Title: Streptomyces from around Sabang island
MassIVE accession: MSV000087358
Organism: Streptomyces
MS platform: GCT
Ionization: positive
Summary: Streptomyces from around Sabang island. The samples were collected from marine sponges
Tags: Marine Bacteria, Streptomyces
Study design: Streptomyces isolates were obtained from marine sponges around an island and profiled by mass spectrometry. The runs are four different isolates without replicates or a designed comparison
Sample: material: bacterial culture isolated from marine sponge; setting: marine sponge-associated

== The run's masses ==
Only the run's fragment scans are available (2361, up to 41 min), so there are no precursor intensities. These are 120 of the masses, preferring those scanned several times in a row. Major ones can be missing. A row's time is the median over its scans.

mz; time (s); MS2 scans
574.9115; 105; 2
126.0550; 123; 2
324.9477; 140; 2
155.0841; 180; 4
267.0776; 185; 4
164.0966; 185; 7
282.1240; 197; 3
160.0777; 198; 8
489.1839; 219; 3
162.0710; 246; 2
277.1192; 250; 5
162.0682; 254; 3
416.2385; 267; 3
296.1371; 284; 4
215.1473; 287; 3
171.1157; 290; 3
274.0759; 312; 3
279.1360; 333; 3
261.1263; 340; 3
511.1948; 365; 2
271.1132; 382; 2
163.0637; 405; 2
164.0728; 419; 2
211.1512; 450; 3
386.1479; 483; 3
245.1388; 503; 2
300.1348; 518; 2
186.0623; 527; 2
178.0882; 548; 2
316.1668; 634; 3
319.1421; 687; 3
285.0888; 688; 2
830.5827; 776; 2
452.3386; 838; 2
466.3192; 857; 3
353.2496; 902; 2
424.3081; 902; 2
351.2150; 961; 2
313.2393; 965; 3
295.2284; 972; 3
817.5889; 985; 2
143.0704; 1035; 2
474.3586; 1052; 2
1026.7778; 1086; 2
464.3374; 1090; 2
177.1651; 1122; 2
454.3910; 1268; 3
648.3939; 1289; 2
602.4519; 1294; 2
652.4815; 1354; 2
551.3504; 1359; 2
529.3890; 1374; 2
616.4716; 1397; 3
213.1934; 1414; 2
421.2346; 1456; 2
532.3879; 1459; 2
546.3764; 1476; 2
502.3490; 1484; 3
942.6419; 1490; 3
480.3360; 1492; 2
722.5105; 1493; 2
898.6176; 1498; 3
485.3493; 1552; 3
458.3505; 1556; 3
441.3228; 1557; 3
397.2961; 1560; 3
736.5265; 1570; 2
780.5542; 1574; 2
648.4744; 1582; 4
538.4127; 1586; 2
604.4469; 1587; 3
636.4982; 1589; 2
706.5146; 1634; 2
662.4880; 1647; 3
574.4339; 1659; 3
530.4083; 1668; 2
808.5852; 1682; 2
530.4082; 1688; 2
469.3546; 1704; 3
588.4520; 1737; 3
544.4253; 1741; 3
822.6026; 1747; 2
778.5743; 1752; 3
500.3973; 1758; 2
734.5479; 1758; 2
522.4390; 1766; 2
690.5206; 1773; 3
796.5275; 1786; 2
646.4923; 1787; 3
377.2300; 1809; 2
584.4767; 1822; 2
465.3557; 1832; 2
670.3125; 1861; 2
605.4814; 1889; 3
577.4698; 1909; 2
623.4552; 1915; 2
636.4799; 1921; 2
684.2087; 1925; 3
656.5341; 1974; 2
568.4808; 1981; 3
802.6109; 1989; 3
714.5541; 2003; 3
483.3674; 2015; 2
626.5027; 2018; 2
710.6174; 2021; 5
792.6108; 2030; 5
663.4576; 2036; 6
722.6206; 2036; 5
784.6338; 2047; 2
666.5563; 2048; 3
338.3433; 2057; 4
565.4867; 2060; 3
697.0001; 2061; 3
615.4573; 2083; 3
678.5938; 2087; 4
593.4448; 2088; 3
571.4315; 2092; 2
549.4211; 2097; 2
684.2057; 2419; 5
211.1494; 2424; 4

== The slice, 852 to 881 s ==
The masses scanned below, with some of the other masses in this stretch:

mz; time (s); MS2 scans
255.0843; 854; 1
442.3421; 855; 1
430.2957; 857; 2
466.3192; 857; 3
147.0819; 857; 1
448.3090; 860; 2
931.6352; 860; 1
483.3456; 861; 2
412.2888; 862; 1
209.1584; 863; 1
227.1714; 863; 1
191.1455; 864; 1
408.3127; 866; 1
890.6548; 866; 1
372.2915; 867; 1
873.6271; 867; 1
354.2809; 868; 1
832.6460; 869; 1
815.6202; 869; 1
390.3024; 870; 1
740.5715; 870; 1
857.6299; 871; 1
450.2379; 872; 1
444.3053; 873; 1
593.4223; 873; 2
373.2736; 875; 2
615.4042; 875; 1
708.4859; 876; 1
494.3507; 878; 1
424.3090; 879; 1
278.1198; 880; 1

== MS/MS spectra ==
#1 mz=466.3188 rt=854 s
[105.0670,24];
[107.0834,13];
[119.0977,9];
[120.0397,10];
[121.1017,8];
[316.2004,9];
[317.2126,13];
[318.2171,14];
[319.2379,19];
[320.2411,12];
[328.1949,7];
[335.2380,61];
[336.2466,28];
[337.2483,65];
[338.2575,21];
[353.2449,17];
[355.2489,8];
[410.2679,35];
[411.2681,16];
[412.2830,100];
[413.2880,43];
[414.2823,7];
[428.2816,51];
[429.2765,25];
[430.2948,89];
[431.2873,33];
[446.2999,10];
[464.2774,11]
glycocholic acid, CC(CCC(=O)NCC(=O)O)C1CCC2C3C(O)CC4CC(O)CCC4(C)C3CC(O)C12C or a close isomer (C26H43NO6, [M+H]+). Class: Steroids and steroid derivatives.
Chance of each structure for C26H43NO6 [M+H]+: glycocholic acid, CC(CCC(=O)NCC(=O)O)C1CCC2C3C(O)CC4CC(O)CCC4(C)C3CC(O)C12C: 0.24; glycohyocholic acid, CC(CCC(=O)NCC(=O)O)C1CCC2C3C(O)C(O)C4CC(O)CCC4(C)C3CCC12C: 0.12; CC(CCC(=O)NCC(=O)O)C1CCC2C3(O)CCC4CC(O)CCC4(C)C3CC(O)C12C: 0.11; CC(CCC(=O)O)C1CCC2C3C(O)CC4CC(O)CC(C(=O)CN)C4(C)C3CC(O)C12C: 0.04; not listed: 0.49
Peaks: m/z 121.1017 C9H13+; m/z 317.2126 C20H29O3+; m/z 335.2380 C24H31O+; m/z 336.2466 C24H32O+•; m/z 355.2489 C20H35O5+; m/z 430.2948 C26H40NO4+ (loss of 2 H2O)

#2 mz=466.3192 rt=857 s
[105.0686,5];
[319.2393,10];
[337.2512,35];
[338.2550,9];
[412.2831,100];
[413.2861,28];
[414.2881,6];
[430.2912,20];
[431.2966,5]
Composition C26H44NO6+; not identified further. Class: Steroids and steroid derivatives. This scan alone may not settle the call.
Peaks: m/z 337.2512 C24H33O+

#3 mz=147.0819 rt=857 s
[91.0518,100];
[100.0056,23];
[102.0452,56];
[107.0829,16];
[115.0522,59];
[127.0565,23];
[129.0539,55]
Likely formula C10H10O ([M+H]+, ion C10H11O+). Much of the strong signal is not assigned to this ion.

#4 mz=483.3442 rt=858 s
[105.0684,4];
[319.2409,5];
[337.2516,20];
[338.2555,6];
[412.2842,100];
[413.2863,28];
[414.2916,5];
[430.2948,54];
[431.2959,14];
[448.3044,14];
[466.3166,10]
Comes out with scan 1, and the two masses fit one molecule, C26H43NO6, as [M+H]+ there and [M+NH4]+ here. glycocholic acid, CC(CCC(=O)NCC(=O)O)C1CCC2C3C(O)CC4CC(O)CCC4(C)C3CC(O)C12C or a close isomer (C26H43NO6, [M+NH4]+).
Chance of each structure for C26H43NO6 [M+NH4]+: glycocholic acid, CC(CCC(=O)NCC(=O)O)C1CCC2C3C(O)CC4CC(O)CCC4(C)C3CC(O)C12C: 0.36; CC(CCC(=O)NCC(=O)O)C1CCC2C3(O)CCC4CC(O)CCC4(C)C3CC(O)C12C: 0.15; glycohyocholic acid, CC(CCC(=O)NCC(=O)O)C1CCC2C3C(O)C(O)C4CC(O)CCC4(C)C3CCC12C: 0.13; CC(CCC(=O)NCC(=O)O)C1CCC2C3CC(O)C4CC(O)CCC4(C)C3CC(O)C12C: 0.12; not listed: 0.24
Peaks: m/z 412.2842 C26H38NO3+; m/z 430.2948 C26H40NO4+ (loss of 2 H2O + NH3); m/z 448.3044 C26H42NO5+ (loss of H2O + NH3); m/z 466.3166 C26H44NO6+ (loss of NH3)

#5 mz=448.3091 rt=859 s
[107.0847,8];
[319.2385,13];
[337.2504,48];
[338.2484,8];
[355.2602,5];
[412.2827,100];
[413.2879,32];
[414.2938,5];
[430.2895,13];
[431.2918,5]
Appears at about the same time as scan 1, and together they fit one molecule, C26H43NO6, as [M+H]+ there and [M+H-H2O]+ here. Tentatively glycocholic acid, CC(CCC(=O)NCC(=O)O)C1CCC2C3C(O)CC4CC(O)CCC4(C)C3CC(O)C12C or a related isomer (C26H43NO6, [M+H-H2O]+). This ion alone may not settle the call.
Peaks: m/z 107.0847 C8H11+; m/z 338.2484 C23H32NO+; m/z 412.2827 C26H38NO3+ (loss of 2 H2O)

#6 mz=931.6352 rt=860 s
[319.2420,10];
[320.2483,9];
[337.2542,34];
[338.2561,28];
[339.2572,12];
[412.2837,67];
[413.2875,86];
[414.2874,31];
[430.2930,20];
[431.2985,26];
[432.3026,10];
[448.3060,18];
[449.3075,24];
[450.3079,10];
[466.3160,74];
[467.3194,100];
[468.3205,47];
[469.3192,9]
Comes out with scan 1, and together they fit one molecule, C26H43NO6, as [M+H]+ there and [2M+H]+ here. That would make the ion C52H87N2O12+.
Peaks: m/z 319.2420 C24H31+; m/z 337.2542 C24H33O+; m/z 338.2561 C16H36NO6+; m/z 412.2837 C26H38NO3+; m/z 414.2874 C22H40NO6+; m/z 448.3060 C26H42NO5+; m/z 449.3075 C30H41O3+; m/z 466.3160 C26H44NO6+

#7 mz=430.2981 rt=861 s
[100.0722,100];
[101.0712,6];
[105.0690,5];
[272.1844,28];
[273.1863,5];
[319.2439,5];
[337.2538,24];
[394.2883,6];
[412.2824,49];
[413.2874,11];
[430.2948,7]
Appears at about the same time as scan 1, and the two masses fit one molecule, C26H43NO6, as [M+H]+ there and [M+H-2H2O]+ here. The ion is then C26H40NO4+.

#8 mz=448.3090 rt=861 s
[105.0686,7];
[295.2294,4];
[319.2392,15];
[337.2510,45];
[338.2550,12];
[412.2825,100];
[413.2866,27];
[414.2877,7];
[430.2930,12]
Comes out with scan 1, and together they fit one molecule, C26H43NO6, as [M+H]+ there and [M+H-H2O]+ here. That would make the ion C26H42NO5+.

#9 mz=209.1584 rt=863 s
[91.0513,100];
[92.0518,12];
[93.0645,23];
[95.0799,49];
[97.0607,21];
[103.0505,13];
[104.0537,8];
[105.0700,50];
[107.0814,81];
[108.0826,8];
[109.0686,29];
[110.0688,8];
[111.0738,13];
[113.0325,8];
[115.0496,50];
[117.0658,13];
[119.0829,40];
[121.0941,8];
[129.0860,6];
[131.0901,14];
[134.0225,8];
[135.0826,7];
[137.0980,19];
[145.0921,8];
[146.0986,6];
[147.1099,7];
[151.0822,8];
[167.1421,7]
No annotation.

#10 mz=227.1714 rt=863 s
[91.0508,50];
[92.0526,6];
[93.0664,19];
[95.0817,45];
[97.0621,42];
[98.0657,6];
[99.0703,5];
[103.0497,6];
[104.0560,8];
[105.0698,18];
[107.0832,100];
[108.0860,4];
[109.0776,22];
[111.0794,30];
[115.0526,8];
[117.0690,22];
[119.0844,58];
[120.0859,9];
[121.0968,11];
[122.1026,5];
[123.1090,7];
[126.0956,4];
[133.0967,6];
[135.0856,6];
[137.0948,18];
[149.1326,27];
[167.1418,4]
Small ions: 133.0967 C5H13N2O2+, 121.0968 C4H13N2O2+.

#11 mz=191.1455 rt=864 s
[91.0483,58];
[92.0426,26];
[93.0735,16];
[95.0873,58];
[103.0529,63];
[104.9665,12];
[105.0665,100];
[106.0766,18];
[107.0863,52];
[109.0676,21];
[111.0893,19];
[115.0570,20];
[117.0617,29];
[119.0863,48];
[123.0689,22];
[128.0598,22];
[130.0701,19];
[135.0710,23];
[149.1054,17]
Best ion formula, uncertain: C13H19O+. This spectrum alone may not be enough to confirm it. Much of the strong signal is not assigned to this ion.

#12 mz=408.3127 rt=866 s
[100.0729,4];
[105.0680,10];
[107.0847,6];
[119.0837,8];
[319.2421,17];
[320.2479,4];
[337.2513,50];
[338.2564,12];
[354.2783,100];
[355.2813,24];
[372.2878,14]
Best ion formula, uncertain: C24H42NO4+. This ion alone may not settle the call.
Peaks: m/z 107.0847 C8H11+; m/z 319.2421 C24H31+; m/z 337.2513 C24H33O+; m/z 354.2783 C24H36NO+ (loss of 3 H2O)

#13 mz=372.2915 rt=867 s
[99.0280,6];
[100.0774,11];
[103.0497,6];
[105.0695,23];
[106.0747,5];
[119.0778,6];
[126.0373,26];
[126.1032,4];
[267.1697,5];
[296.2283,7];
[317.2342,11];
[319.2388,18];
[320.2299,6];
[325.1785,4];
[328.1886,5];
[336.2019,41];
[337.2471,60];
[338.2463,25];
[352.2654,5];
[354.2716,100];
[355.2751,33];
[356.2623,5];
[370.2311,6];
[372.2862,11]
Best ion formula, uncertain: C24H38NO2+. This ion alone may not settle the call. Much of the strong signal is not assigned to this ion.

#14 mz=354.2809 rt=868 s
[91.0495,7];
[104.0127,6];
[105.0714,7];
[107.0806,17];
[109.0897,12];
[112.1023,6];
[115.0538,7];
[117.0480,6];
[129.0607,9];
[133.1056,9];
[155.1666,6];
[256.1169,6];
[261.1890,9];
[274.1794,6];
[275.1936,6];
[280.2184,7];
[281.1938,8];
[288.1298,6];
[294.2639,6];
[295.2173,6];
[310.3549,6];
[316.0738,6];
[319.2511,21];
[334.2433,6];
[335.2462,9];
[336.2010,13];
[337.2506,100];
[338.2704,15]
Best ion formula, uncertain: C24H36NO+.

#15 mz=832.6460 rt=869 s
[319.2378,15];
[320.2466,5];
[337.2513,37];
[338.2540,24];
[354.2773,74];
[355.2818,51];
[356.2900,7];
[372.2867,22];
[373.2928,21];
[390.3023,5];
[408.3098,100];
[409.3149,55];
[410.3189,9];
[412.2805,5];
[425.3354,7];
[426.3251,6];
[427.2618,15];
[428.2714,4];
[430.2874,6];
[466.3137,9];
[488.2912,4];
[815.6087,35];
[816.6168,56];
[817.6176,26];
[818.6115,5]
Best ion formula, uncertain: C48H86N3O8+. This ion alone may not settle the call.
Peaks: m/z 319.2378 C19H31N2O2+; m/z 338.2540 C16H36NO6+; m/z 354.2773 C19H36N3O3+; m/z 356.2900 C19H38N3O3+; m/z 372.2867 C19H38N3O4+; m/z 373.2928 C28H37+; m/z 390.3023 C24H40NO3+; m/z 409.3149 C21H45O7+; m/z 412.2805 C21H38N3O5+; m/z 425.3354 C24H45N2O4+; m/z 428.2714 C28H34N3O+; m/z 430.2874 C28H36N3O+; m/z 466.3137 C21H44N3O8+; m/z 816.6168 C47H82N3O8+ (loss of CH4)

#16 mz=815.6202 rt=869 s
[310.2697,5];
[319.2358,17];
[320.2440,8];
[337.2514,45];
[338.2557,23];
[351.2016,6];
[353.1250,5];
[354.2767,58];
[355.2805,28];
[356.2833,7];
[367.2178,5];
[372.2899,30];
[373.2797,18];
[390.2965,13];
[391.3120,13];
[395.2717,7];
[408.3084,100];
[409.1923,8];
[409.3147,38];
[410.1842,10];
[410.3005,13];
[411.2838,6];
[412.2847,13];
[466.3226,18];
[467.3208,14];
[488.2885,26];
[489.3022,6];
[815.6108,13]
Composition C48H83N2O8+; not identified further.
Peaks: m/z 320.2440 C16H34NO5+; m/z 338.2557 C16H36NO6+; m/z 351.2016 C16H31O8+; m/z 353.1250 C17H21O8+; m/z 367.2178 C26H27N2+; m/z 372.2899 C24H38NO2+; m/z 373.2797 C27H35N+•; m/z 391.3120 C27H39N2+; m/z 410.1842 C20H28NO8+; m/z 412.2847 C26H38NO3+; m/z 466.3226 C29H42N2O3+•; m/z 488.2885 C27H40N2O6+•; m/z 815.6108 C48H83N2O8+ precursor

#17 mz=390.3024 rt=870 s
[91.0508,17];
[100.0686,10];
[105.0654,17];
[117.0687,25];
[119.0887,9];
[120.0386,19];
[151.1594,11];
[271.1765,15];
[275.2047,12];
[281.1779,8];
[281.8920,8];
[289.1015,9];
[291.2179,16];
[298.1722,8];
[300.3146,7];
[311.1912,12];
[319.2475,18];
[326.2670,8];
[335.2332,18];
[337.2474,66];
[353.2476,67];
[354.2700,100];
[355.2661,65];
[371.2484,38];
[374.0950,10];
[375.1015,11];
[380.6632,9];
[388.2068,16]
Composition C24H40NO3+; not identified further. Much of the strong signal is not assigned to this ion.

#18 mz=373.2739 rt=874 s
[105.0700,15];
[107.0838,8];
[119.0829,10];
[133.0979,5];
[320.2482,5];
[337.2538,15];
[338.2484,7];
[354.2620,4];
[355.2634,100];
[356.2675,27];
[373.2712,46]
Likely formula C24H36O3 ([M+H]+, ion C24H37O3+).
Peaks: m/z 105.0700 C8H9+; m/z 337.2538 C24H33O+ (loss of 2 H2O); m/z 355.2634 C24H35O2+ (loss of H2O); m/z 373.2712 C24H37O3+ precursor

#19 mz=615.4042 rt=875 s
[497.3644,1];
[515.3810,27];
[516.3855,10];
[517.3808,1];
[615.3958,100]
Tentative formulas, best first: C35H55N2O7+, score 0.10.

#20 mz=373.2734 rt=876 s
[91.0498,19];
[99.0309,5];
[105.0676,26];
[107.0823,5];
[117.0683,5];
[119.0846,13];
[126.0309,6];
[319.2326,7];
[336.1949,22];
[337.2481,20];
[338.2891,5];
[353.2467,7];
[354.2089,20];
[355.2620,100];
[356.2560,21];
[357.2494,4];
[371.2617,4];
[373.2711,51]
Precursor loses H2O to 355.2620. Tentative formulas, best first: C19H37N2O5+, score 0.15.

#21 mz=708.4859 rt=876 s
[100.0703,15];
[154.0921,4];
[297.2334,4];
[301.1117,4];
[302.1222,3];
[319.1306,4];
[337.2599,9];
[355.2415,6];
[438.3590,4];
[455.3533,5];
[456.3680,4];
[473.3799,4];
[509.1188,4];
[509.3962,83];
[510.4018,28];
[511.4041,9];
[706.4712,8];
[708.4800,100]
Tentative formulas, best first: C36H71NO10P+, score 0.24.

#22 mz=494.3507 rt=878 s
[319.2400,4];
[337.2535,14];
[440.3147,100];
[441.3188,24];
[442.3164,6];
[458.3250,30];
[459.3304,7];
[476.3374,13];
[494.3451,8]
Likely formula C28H47NO6 ([M+H]+, ion C28H48NO6+). Class: Steroids and steroid derivatives.
Chance of each structure for C28H47NO6 [M+H]+: CCOC(=O)CNC(=O)CCC(C)C1CCC2C3C(O)CC4CC(O)CCC4(C)C3CC(O)C12C: 0.21; not listed: 0.79
Peaks: m/z 442.3164 C24H44NO6+ (loss of C4H4); m/z 458.3250 C28H44NO4+ (loss of 2 H2O); m/z 476.3374 C28H46NO5+ (loss of H2O); m/z 494.3451 C28H48NO6+ precursor

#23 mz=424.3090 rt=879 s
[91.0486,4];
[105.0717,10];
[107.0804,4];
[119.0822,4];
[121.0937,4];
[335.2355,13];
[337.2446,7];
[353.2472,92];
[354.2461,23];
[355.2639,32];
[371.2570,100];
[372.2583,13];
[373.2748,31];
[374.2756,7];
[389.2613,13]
Composition C24H42NO5+; not identified further. Class: Steroids and steroid derivatives.
Peaks: m/z 335.2355 C24H31O+; m/z 353.2472 C24H33O2+; m/z 354.2461 C23H32NO2+; m/z 371.2570 C24H35O3+ (loss of 2 H2O + NH3)

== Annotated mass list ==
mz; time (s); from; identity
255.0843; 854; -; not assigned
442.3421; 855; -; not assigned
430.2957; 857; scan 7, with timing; probably [M+H-2H2O]+ of the molecule that gives 466.3192 (glycocholic acid or an isomer)
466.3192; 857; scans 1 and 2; glycocholic acid or an isomer, C26H43NO6 [M+H]+
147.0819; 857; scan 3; probably C10H10O [M+H]+ (the spectrum may be mixed)
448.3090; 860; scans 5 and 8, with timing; probably [M+H-H2O]+ of the molecule that gives 466.3192 (glycocholic acid or an isomer)
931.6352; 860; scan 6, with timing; probably [2M+H]+ of the molecule that gives 466.3192 (glycocholic acid or an isomer)
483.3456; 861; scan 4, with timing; probably [M+NH4]+ of the molecule that gives 466.3192 (glycocholic acid or an isomer)
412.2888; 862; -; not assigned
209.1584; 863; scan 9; not assigned
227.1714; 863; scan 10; not assigned
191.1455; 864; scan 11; tentatively C13H19O+ (the spectrum may be mixed)
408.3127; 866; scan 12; tentatively C24H42NO4+
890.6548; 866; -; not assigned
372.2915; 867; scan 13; tentatively C24H38NO2+ (the spectrum may be mixed)
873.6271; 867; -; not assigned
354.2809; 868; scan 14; tentatively C24H36NO+
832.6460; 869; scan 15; tentatively C48H86N3O8+
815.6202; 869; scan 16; C48H83N2O8+
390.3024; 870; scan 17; probably C24H40NO3+ (the spectrum may be mixed)
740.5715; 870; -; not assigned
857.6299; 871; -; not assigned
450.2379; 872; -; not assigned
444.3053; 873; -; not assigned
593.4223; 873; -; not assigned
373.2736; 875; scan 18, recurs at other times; probably C24H36O3 [M+H]+ (perhaps background, or a peak's tail)
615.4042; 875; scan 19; not assigned
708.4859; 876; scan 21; not assigned
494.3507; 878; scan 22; probably C28H47NO6 [M+H]+
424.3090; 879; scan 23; C24H42NO5+
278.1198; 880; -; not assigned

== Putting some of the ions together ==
- At 857 s, 5 masses probably come from one molecule, glycocholic acid or an isomer (C26H43NO6): 466.3192 [M+H]+, 483.3456 [M+NH4]+, 448.3090 [M+H-H2O]+, 430.2957 [M+H-2H2O]+ and 931.6352 [2M+H]+.